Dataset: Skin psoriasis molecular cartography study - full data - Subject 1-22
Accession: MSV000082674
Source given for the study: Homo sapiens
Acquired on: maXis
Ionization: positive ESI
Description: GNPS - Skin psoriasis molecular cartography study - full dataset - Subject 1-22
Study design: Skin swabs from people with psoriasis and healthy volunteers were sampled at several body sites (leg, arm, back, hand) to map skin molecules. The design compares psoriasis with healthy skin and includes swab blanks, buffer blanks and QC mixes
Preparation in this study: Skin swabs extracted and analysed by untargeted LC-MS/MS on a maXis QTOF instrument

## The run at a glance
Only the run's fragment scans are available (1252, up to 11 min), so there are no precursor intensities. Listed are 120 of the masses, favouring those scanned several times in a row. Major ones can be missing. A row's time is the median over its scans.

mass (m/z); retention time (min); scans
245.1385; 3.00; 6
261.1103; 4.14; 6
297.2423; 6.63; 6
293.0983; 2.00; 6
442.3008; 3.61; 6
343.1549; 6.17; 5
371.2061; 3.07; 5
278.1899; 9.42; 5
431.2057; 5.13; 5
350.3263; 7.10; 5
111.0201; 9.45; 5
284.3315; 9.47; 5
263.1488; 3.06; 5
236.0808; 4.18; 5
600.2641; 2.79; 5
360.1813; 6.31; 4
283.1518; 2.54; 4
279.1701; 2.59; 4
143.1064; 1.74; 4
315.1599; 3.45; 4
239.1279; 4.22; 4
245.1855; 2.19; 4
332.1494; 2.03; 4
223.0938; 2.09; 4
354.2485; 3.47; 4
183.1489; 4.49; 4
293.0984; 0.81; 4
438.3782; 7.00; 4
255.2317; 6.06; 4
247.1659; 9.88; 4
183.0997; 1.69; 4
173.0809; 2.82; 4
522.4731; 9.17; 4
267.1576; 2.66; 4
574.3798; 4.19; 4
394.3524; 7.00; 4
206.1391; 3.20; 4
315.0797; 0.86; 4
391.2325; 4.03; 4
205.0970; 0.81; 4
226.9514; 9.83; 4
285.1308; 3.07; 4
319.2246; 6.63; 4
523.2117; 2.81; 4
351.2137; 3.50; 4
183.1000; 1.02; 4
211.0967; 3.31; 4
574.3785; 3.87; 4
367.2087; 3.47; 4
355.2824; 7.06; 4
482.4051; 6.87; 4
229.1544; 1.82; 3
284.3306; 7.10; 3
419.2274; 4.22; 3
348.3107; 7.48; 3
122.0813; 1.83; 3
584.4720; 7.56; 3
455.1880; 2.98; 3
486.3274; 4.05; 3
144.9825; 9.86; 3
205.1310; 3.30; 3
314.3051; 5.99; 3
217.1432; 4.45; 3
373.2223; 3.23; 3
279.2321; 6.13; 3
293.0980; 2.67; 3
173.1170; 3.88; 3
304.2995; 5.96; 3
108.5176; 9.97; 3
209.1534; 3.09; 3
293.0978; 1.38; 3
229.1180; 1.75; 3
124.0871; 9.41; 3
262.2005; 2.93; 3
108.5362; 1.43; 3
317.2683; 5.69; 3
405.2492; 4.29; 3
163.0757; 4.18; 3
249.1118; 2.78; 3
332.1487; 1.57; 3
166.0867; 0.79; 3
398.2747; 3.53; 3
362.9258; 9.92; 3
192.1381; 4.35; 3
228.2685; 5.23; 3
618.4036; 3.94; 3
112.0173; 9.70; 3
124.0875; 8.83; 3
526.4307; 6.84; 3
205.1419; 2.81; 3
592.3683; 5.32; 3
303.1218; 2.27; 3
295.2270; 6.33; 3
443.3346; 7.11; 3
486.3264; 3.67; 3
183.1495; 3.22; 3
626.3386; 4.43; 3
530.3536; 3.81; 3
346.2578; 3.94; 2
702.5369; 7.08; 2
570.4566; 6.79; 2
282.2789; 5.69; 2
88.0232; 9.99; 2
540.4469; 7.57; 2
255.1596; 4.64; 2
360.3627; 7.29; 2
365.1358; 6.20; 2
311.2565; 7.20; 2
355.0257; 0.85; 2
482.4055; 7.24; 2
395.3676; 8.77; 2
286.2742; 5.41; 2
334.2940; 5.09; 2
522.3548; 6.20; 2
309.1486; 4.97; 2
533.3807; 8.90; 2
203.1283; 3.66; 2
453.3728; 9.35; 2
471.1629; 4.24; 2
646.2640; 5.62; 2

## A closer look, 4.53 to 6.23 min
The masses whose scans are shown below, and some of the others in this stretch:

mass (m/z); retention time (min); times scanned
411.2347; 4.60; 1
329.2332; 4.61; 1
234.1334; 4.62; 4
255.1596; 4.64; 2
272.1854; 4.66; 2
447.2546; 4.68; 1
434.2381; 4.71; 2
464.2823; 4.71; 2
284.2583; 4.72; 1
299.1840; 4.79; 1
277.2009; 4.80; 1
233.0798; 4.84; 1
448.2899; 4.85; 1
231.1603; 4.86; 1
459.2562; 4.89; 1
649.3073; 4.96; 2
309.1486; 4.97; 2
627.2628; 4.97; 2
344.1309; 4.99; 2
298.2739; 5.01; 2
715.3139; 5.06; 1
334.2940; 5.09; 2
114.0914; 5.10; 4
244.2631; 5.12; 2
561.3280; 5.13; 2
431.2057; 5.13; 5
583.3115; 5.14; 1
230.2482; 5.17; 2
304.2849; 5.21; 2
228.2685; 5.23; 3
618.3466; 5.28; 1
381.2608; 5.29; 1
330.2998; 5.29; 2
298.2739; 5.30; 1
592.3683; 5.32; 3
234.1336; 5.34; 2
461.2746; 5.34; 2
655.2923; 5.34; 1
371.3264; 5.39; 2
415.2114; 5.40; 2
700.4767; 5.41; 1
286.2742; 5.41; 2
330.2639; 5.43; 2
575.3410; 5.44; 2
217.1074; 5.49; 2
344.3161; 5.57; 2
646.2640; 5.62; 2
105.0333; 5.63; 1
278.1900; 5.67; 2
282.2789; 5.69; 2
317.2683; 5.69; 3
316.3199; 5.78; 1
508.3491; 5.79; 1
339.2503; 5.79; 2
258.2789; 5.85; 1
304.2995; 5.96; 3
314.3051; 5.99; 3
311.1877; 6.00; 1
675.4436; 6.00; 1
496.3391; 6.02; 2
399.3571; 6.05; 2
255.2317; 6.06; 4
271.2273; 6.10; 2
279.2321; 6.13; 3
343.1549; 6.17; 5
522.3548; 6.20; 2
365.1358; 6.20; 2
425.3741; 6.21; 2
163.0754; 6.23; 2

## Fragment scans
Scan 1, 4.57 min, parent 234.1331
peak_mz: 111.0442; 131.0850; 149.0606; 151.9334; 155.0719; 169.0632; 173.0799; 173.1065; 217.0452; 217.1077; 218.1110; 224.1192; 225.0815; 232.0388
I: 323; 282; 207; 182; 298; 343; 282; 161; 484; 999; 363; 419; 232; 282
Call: Best ion formula, uncertain: C10H20NO5+. Some main peaks are unassigned, so the spectrum may be mixed.

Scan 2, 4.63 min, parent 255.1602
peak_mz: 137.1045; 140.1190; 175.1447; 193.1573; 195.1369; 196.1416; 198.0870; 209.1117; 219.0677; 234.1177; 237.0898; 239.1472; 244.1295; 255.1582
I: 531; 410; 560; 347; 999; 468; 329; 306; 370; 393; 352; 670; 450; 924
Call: Best ion formula, uncertain: C14H23O4+. This scan alone may not settle the call. Some main peaks are unassigned, so the spectrum may be mixed.

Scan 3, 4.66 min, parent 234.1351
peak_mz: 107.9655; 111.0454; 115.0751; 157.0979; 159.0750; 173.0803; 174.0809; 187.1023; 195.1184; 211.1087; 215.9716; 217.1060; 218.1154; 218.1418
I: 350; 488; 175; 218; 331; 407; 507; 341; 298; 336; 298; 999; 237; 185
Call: Ion formula C10H20NO5+; adduct and structure open. This scan alone may not settle the call.

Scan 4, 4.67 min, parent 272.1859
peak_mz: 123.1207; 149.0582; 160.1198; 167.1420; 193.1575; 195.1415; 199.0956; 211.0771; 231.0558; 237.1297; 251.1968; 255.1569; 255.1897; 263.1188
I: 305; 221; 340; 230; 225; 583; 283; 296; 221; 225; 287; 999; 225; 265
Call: Best ion formula, uncertain: C14H26NO4+. Some main peaks are unassigned, so the spectrum may be mixed.

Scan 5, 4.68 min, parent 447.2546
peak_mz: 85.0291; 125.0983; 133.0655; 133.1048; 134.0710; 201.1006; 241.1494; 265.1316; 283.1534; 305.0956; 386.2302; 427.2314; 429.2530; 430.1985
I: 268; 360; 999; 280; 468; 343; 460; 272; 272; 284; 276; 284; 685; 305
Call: Small ions: 85.0291 C4H5O2+.

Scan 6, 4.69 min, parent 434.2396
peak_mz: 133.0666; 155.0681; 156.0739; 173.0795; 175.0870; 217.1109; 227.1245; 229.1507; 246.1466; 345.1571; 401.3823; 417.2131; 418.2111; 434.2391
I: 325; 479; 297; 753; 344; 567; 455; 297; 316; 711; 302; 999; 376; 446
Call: Best ion formula, uncertain: C20H36NO9+. This scan alone may not settle the call.

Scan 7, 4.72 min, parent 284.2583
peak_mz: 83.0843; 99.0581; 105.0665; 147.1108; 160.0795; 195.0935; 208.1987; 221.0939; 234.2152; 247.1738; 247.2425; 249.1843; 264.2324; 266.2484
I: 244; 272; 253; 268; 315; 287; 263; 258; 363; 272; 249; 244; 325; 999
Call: Precursor loses H2O to 266.2484. Small ions: 83.0843 C6H11+.

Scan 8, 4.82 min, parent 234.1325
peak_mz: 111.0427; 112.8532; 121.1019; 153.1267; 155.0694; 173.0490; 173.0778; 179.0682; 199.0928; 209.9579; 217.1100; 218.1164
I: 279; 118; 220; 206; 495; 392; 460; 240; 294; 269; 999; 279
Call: Ion formula C10H20NO5+; adduct and structure open.

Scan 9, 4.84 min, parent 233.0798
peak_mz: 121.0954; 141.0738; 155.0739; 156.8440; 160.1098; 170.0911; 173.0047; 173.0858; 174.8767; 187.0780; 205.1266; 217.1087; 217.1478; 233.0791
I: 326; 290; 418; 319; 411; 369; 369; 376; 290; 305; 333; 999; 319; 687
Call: Best ion formula, uncertain: C11H14NaO4+. This scan alone may not settle the call. Some main peaks are unassigned, so the spectrum may be mixed.

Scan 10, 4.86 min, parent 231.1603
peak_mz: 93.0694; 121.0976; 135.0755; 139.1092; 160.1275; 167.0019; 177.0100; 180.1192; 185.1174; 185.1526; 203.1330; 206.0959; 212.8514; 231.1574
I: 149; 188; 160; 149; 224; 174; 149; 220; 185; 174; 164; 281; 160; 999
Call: Ion formula C12H23O4+; adduct and structure open. This scan alone may not settle the call.

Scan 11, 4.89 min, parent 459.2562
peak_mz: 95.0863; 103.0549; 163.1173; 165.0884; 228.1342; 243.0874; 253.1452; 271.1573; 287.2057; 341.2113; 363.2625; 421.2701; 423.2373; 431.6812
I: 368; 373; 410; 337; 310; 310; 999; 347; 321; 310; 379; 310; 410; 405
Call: Precursor loses 2 H2O to 423.2373. Small ions: 103.0549 C8H7+, 95.0863 C7H11+.

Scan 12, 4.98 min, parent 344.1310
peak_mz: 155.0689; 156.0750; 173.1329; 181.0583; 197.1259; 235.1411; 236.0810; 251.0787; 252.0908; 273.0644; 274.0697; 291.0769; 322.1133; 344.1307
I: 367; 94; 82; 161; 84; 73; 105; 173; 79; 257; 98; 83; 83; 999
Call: Small ions: 173.1329 C13H17+.

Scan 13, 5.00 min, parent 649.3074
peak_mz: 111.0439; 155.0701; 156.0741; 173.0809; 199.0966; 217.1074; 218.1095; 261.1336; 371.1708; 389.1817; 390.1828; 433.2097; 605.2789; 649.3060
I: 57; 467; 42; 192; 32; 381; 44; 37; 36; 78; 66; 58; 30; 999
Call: Best ion formula, uncertain: C30H49O15+. (p = 0.66).
Assigned peaks: m/z 111.0439 C6H7O2+; m/z 155.0701 C8H11O3+; m/z 173.0809 C8H13O4+; m/z 199.0966 C10H15O4+; m/z 217.1074 C10H17O5+; m/z 261.1336 C12H21O6+; m/z 371.1708 C18H27O8+; m/z 389.1817 C18H29O9+; m/z 433.2097 C20H33O10+; m/z 605.2789 C28H45O14+; m/z 649.3060 precursor
Candidates for C30H48O15 [M+H]+, with the chance of each: O=C1CCCCC(=O)OCCOCCOC(=O)CCCCC(=O)OCCOCCOC(=O)CCCCC(=O)OCCOCCO1 (in silico): 22%; something else: 78%

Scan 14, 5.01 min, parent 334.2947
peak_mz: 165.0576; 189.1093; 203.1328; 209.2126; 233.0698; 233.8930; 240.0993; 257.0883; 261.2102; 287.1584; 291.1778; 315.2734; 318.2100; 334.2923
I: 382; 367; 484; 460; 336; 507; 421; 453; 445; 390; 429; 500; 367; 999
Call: Best ion formula, uncertain: C18H40NO4+. This scan alone may not settle the call. Some main peaks are unassigned, so the spectrum may be mixed.

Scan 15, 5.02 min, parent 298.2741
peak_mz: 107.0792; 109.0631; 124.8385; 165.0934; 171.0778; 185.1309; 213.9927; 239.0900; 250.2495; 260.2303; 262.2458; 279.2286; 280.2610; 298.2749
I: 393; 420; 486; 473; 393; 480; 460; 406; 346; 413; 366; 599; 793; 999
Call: Ion formula C18H36NO2+; adduct and structure open. Some main peaks are unassigned, so the spectrum may be mixed.

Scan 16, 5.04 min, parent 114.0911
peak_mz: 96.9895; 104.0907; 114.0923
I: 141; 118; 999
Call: Best ion formula, uncertain: C6H12NO+. This scan alone may not settle the call.

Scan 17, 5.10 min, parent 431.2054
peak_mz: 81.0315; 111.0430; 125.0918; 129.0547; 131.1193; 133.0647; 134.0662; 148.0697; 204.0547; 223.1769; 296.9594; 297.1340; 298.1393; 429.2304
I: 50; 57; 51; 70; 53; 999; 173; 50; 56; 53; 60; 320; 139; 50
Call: Best ion formula, uncertain: C24H31O7+. (p = 0.62).
Assigned peaks: m/z 111.0430 C6H7O2+; m/z 129.0547 C6H9O3+; m/z 133.0647 C9H9O+; m/z 297.1340 C15H21O6+

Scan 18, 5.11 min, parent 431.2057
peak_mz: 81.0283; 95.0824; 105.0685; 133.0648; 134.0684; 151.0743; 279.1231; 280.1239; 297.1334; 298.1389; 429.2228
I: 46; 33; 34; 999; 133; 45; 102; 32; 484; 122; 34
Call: Best ion formula, uncertain: C24H31O7+. (p = 0.67).
Assigned peaks: m/z 133.0648 C9H9O+; m/z 151.0743 C9H11O2+; m/z 279.1231 C15H19O5+; m/z 297.1334 C15H21O6+

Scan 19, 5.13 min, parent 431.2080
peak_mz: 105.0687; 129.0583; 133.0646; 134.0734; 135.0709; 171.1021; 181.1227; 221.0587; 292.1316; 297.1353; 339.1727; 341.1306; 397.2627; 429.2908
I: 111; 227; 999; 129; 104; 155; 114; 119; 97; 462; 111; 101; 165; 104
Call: Best ion formula, uncertain: C24H31O7+. This scan alone may not settle the call. (p = 0.79).
Assigned peaks: m/z 105.0687 C8H9+; m/z 133.0646 C9H9O+; m/z 134.0734 C9H10O+•; m/z 171.1021 C9H15O3+; m/z 181.1227 C11H17O2+; m/z 221.0587 C15H9O2+; m/z 297.1353 C15H21O6+

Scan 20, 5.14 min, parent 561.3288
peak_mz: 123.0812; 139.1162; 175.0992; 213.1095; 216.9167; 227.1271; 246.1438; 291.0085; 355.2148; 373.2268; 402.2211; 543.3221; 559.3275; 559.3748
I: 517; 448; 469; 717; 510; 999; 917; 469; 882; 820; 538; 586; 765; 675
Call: Ion formula C28H49O11+; adduct and structure open. This scan alone may not settle the call. Some main peaks are unassigned, so the spectrum may be mixed.

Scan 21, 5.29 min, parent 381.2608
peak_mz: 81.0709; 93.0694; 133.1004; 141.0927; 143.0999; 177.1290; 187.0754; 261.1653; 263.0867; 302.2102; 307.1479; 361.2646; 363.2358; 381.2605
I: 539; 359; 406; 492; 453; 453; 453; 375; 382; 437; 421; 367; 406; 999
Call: Small ions: 93.0694 C7H9+, 81.0709 C6H9+.

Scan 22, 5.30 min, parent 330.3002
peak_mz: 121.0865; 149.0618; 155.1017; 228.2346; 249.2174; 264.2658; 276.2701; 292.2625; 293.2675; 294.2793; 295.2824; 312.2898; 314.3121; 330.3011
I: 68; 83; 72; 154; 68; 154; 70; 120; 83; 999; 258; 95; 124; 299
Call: Ion formula C19H40NO3+; adduct and structure open. (p = 0.94).
Assigned peaks: m/z 121.0865 C5H13O3+; m/z 276.2701 C19H34N+; m/z 294.2793 C19H36NO+; m/z 312.2898 C19H38NO2+; m/z 330.3011 precursor

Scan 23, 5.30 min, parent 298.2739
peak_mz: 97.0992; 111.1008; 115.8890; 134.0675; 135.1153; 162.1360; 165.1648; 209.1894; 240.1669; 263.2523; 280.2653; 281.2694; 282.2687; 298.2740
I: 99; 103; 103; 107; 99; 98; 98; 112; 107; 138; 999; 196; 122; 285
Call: Ion formula C18H36NO2+; adduct and structure open. (p = 0.98).
Assigned peaks: m/z 165.1648 C12H21+; m/z 209.1894 C14H25O+; m/z 280.2653 C18H34NO+; m/z 298.2740 precursor

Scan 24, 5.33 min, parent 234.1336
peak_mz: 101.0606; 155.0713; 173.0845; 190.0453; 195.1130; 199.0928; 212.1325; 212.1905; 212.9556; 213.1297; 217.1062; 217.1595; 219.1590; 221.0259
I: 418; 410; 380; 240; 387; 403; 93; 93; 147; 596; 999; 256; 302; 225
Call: Ion formula C10H20NO5+; adduct and structure open.

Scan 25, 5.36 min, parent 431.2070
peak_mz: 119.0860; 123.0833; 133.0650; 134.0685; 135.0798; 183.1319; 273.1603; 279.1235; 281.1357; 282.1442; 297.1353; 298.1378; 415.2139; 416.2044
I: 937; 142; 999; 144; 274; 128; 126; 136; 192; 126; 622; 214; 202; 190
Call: Ion formula C24H31O7+; adduct and structure open. (p = 0.92).
Assigned peaks: m/z 119.0860 C9H11+; m/z 133.0650 C9H9O+; m/z 135.0798 C9H11O+; m/z 279.1235 C15H19O5+; m/z 282.1442 C15H22O5+•; m/z 297.1353 C15H21O6+

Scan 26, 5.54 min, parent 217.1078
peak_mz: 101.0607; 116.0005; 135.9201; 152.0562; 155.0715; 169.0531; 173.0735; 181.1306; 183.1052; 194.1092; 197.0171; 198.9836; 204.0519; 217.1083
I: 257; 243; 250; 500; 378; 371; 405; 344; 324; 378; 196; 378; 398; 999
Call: Precursor loses HCl to 181.1306. Small ions: 101.0607 C5H9O2+.

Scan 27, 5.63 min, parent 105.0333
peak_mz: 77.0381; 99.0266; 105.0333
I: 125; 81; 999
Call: Ion formula C7H5O+; adduct and structure open. (p = 0.96).
Assigned peaks: m/z 77.0381 C6H5+; m/z 105.0333 precursor

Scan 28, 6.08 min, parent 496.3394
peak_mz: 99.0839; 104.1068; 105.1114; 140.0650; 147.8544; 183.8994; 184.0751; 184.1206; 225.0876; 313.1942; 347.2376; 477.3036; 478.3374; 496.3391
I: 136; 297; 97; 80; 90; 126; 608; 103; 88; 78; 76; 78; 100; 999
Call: Level 3: LPC 16:0 | C24H50NO7P | [M+H]+.
Assigned peaks: m/z 104.1068 C5H14NO+; m/z 184.0751 C12H10NO+; m/z 225.0876 C8H18O5P+; m/z 496.3391 precursor

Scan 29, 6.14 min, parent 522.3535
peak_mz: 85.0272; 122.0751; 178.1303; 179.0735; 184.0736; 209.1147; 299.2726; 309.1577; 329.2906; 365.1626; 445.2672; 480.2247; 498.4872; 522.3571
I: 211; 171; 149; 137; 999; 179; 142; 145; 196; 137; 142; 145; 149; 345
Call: Ion formula C26H53NO7P+; adduct and structure open. This scan alone may not settle the call.

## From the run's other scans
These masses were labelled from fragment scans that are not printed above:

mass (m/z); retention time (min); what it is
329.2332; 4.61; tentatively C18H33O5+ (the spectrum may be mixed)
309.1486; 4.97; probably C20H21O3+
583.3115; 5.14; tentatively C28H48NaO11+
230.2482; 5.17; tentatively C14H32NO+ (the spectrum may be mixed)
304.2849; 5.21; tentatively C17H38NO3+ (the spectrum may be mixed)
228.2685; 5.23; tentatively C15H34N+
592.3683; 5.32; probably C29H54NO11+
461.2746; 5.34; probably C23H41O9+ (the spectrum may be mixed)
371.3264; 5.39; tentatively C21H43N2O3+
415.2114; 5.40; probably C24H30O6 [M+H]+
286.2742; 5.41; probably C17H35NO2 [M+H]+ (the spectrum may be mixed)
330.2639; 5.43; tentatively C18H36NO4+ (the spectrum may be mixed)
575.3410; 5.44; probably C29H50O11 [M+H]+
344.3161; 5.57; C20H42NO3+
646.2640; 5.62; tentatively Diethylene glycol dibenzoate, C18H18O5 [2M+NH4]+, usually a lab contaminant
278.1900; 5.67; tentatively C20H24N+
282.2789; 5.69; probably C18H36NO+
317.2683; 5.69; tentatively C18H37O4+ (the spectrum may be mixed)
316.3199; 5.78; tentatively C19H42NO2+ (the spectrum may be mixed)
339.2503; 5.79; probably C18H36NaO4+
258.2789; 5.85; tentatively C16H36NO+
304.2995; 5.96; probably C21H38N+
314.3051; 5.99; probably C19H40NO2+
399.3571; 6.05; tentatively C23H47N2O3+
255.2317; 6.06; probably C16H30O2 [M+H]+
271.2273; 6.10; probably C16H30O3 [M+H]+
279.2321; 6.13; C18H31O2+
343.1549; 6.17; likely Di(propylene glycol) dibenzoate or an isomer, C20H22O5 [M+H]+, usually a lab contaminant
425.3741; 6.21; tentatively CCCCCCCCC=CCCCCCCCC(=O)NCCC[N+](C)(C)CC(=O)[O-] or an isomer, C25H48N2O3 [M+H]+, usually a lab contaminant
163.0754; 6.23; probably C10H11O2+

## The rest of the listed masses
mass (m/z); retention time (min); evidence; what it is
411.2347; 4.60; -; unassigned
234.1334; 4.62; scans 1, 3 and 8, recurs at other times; tentatively C10H20NO5+ (the spectrum may be mixed) (perhaps background, or a peak's tail)
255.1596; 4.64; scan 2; tentatively C14H23O4+ (the spectrum may be mixed)
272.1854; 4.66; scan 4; tentatively C14H26NO4+ (the spectrum may be mixed)
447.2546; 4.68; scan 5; unassigned
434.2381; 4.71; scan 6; tentatively C20H36NO9+
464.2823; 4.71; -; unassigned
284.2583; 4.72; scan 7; unassigned
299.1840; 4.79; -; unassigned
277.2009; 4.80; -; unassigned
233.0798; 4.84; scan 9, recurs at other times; tentatively C11H14NaO4+ (the spectrum may be mixed) (perhaps background, or a peak's tail)
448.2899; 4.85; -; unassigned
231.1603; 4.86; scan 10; probably C12H23O4+
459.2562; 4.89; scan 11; unassigned
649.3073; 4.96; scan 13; tentatively C30H49O15+
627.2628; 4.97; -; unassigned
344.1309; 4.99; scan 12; unassigned
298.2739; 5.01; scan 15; probably C18H36NO2+ (the spectrum may be mixed)
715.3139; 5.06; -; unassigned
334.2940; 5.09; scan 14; tentatively C18H40NO4+ (the spectrum may be mixed)
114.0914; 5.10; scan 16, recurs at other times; tentatively C6H12NO+ (perhaps background, or a peak's tail)
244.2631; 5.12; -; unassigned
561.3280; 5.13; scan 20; probably C28H49O11+ (the spectrum may be mixed)
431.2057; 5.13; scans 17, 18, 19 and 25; tentatively C24H31O7+
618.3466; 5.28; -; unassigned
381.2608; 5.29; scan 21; unassigned
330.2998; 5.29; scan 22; C19H40NO3+
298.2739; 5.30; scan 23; C18H36NO2+
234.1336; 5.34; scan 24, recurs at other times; probably C10H20NO5+ (perhaps background, or a peak's tail)
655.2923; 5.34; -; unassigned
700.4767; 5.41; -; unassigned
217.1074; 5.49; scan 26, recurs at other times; unassigned (perhaps background, or a peak's tail)
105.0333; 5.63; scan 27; C7H5O+
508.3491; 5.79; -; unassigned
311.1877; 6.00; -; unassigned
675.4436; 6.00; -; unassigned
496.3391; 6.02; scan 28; LPC 16:0, C24H50NO7P [M+H]+
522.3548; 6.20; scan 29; probably C26H53NO7P+
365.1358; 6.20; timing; probably [M+Na]+ of the molecule that gives 343.1549 (likely Di(propylene glycol) dibenzoate or an isomer), usually a lab contaminant

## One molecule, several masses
- At 6.17 min, 2 masses probably come from one molecule, likely Di(propylene glycol) dibenzoate or an isomer (C20H22O5), usually a lab contaminant: 343.1549 [M+H]+ and 365.1358 [M+Na]+.